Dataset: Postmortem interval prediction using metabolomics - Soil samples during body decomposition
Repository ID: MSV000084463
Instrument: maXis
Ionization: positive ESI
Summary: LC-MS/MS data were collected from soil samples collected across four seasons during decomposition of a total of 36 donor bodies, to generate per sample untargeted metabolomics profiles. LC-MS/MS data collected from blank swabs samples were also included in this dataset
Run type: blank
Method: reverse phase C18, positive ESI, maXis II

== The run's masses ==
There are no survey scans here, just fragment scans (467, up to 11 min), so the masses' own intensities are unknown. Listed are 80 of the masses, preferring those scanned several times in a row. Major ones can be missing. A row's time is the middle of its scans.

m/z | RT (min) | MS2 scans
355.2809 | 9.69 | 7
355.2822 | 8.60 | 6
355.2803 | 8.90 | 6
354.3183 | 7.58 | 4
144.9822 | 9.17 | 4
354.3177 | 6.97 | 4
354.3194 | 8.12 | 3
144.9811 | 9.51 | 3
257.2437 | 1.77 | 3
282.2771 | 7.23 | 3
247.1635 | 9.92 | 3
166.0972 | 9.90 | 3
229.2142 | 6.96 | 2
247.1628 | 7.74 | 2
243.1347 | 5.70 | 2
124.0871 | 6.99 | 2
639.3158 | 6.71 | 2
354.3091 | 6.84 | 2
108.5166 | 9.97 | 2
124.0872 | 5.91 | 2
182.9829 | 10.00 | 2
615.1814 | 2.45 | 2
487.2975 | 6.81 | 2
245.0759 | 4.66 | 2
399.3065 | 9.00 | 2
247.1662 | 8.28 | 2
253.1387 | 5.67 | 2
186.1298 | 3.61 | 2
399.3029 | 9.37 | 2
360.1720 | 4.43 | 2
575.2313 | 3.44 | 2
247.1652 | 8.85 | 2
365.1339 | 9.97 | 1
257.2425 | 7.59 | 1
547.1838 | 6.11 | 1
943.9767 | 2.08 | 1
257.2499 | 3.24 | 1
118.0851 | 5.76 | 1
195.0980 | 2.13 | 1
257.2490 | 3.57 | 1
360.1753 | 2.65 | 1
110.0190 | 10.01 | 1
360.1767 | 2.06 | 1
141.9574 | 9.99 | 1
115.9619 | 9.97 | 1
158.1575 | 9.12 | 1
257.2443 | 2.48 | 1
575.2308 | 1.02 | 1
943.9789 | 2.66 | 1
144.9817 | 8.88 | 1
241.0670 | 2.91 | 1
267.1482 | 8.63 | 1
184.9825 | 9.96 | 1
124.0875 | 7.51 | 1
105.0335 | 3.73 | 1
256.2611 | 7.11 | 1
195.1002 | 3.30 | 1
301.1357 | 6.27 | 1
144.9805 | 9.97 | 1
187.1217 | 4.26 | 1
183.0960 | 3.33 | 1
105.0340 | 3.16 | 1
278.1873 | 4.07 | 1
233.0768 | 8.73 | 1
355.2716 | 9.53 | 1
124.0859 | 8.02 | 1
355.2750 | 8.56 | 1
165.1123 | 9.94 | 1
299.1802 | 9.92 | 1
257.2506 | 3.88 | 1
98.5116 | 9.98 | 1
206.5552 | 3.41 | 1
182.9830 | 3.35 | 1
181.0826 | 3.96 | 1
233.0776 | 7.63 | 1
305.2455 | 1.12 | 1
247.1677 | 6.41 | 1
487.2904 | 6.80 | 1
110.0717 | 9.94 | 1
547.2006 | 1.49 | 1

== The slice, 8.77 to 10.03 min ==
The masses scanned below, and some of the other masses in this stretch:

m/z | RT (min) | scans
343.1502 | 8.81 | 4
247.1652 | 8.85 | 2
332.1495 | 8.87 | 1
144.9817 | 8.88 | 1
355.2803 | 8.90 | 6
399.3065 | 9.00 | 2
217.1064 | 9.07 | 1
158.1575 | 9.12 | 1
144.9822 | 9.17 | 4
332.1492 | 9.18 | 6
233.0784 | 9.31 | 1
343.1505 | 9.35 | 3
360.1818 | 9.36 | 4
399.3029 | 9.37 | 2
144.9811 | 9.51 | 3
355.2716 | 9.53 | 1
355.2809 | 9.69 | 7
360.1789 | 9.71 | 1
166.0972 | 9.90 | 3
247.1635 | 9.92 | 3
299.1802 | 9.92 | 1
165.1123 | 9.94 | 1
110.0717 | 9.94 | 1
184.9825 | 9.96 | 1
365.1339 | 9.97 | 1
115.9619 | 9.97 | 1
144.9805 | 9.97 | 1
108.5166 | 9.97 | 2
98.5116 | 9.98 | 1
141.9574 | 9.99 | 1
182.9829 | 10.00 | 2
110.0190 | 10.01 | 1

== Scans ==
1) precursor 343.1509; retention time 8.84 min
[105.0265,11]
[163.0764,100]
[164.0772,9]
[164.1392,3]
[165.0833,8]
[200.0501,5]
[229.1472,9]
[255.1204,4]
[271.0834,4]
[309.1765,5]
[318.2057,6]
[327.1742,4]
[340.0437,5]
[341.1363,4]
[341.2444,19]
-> [M+H]+ of C20H22O5, probably Di(propylene glycol) dibenzoate, CC(COCC(C)OC(=O)c1ccccc1)OC(=O)c1ccccc1. (p = 0.77).
Peaks:
  163.0764 C10H11O2+ from *CC(C)OC(=O)c1ccccc1
  255.1204 C13H19O5+ (C7H4 lost)
Chance of each structure for C20H22O5 [M+H]+:
  Di(propylene glycol) dibenzoate, CC(COCC(C)OC(=O)c1ccccc1)OC(=O)c1ccccc1, p=0.77
  other, p=0.23

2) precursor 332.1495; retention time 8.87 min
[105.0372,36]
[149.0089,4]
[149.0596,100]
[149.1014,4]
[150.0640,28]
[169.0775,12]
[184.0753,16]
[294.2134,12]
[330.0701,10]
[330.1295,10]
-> The ion is C18H22NO5+. A better scan would help confirm this. (p = 0.96).
Peaks:
  149.0596 C9H9O2+ (C9H13NO3 lost)
  184.0753 C12H10NO+ (C6H12O4 lost)

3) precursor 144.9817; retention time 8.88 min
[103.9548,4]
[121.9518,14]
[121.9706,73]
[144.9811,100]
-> Ion formula probably C5H2N2NaS+. A better scan would help confirm this.

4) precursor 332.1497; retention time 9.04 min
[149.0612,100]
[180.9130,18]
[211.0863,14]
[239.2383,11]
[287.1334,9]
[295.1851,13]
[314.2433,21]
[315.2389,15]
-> The ion is C18H22NO5+. A better scan would help confirm this. (p = 0.91).
Peaks:
  149.0612 C9H9O2+ (C9H13NO3 lost)

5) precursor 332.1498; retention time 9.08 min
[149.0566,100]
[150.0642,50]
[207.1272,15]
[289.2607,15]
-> Ion formula probably C18H22NO5+. A better scan would help confirm this. Much of the strong signal is not assigned to this ion.

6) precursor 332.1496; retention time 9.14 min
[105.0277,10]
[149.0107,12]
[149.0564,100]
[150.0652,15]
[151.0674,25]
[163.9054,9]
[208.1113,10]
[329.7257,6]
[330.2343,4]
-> Ion formula probably C18H22NO5+. A better scan would help confirm this. Much of the strong signal is not assigned to this ion.

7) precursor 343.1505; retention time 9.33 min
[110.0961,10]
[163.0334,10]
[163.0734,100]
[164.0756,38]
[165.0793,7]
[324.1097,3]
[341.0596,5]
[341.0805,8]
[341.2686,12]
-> [M+H]+ of C20H22O5, probably Di(propylene glycol) dibenzoate, CC(COCC(C)OC(=O)c1ccccc1)OC(=O)c1ccccc1. A better scan would help confirm this. (p = 0.72).
Peaks:
  163.0734 C10H11O2+ from *CC(C)OC(=O)c1ccccc1
Chance of each structure for C20H22O5 [M+H]+:
  Di(propylene glycol) dibenzoate, CC(COCC(C)OC(=O)c1ccccc1)OC(=O)c1ccccc1, p=0.72
  2-(2-benzoyloxypropoxy)propyl benzoate, CC(COC(=O)c1ccccc1)OCC(C)OC(=O)c1ccccc1, p=0.03
  other, p=0.25

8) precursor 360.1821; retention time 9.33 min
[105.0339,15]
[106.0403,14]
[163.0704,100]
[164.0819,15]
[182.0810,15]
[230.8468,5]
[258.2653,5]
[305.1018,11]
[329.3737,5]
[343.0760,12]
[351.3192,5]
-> The ion is C20H26NO5+. A better scan would help confirm this. Much of the strong signal is not assigned to this ion.

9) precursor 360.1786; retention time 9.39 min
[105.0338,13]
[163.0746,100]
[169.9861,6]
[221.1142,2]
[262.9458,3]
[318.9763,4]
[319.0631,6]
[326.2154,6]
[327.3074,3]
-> Ion formula probably C20H26NO5+. (p = 0.74).
Peaks:
  105.0338 C7H5O+
  163.0746 C10H11O2+ (C10H15NO3 lost)

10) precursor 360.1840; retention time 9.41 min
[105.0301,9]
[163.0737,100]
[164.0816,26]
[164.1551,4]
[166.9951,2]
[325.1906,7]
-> Tentatively Di(propylene glycol) dibenzoate, CC(COCC(C)OC(=O)c1ccccc1)OC(=O)c1ccccc1 (C20H22O5, [M+NH4]+). (p = 0.62).
Peaks:
  163.0737 C10H11O2+ (C10H15NO3 lost)
Chance of each structure for C20H22O5 [M+NH4]+:
  Di(propylene glycol) dibenzoate, CC(COCC(C)OC(=O)c1ccccc1)OC(=O)c1ccccc1, p=0.62
  2-(2-benzoyloxypropoxy)propyl benzoate, CC(COC(=O)c1ccccc1)OCC(C)OC(=O)c1ccccc1, p=0.14
  2-(1-benzoyloxypropan-2-yloxy)propyl benzoate, CC(COC(=O)c1ccccc1)OC(C)COC(=O)c1ccccc1, p=0.06
  3-(3-benzoyloxypropoxy)propyl benzoate, O=C(OCCCOCCCOC(=O)c1ccccc1)c1ccccc1, p=0.04
  other, p=0.14

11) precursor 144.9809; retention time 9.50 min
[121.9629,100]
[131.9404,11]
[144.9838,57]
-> Ion formula probably C5H2N2NaS+. A better scan would help confirm this. Much of the strong signal is not assigned to this ion.

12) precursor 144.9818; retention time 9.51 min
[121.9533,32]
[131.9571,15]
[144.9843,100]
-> Ion formula probably C5H2N2NaS+. A better scan would help confirm this.

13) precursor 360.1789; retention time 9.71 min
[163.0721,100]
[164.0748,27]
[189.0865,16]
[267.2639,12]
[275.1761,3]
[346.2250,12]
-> The ion is C20H26NO5+. A better scan would help confirm this. Much of the strong signal is not assigned to this ion.

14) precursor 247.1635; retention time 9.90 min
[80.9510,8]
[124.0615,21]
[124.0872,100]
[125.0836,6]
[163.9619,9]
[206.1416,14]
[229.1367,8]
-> Ion formula probably C12H19N6+. A better scan would help confirm this. (p = 0.78).
Peaks:
  124.0872 C6H10N3+ (C6H9N3 lost)
  125.0836 C5H9N4+ (C7H10N2 lost)
  206.1416 C10H16N5+ (C2H3N lost)

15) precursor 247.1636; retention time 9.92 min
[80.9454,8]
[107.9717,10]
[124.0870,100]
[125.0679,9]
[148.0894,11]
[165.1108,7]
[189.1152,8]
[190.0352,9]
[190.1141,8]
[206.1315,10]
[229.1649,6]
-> Ion formula probably C12H19N6+. A better scan would help confirm this. (p = 0.85).
Peaks:
  124.0870 C6H10N3+ (C6H9N3 lost)
  189.1152 C10H13N4+ (C2H6N2 lost)

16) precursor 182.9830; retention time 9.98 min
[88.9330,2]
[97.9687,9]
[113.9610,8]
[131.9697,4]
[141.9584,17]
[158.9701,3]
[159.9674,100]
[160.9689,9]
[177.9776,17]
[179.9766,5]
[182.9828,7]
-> Reads as inorganic or metal-containing ion. (p = 0.80)

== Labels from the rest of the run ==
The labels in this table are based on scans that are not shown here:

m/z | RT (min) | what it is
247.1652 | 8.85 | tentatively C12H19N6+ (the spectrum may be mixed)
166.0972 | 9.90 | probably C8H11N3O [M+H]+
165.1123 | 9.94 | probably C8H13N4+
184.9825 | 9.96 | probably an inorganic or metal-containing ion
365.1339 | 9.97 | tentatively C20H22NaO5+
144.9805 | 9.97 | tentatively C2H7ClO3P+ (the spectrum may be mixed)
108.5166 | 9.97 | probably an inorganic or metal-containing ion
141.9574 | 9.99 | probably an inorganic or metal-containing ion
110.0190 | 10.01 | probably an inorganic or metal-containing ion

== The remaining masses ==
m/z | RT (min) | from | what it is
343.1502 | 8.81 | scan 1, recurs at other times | likely Di(propylene glycol) dibenzoate, C20H22O5 [M+H]+, usually a lab contaminant (perhaps background, or a peak's tail)
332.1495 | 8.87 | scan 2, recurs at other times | probably C18H22NO5+ (perhaps background, or a peak's tail)
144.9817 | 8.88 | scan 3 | tentatively C5H2N2NaS+
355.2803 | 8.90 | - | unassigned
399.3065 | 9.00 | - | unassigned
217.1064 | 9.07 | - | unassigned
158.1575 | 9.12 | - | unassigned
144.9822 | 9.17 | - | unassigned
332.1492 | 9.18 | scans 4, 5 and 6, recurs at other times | probably C18H22NO5+ (perhaps background, or a peak's tail)
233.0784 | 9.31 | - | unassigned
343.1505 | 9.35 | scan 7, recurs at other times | likely Di(propylene glycol) dibenzoate, C20H22O5 [M+H]+, usually a lab contaminant (perhaps background, or a peak's tail)
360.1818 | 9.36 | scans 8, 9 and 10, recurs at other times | tentatively Di(propylene glycol) dibenzoate, C20H22O5 [M+NH4]+, usually a lab contaminant (perhaps background, or a peak's tail)
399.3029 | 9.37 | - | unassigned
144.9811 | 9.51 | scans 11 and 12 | tentatively C5H2N2NaS+ (the spectrum may be mixed)
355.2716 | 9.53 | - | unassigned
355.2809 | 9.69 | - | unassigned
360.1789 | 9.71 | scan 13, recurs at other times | probably C20H26NO5+ (the spectrum may be mixed) (perhaps background, or a peak's tail)
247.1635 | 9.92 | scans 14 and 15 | tentatively C12H19N6+
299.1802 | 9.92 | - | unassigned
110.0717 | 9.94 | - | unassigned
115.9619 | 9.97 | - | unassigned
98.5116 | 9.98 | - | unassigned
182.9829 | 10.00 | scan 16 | probably an inorganic or metal-containing ion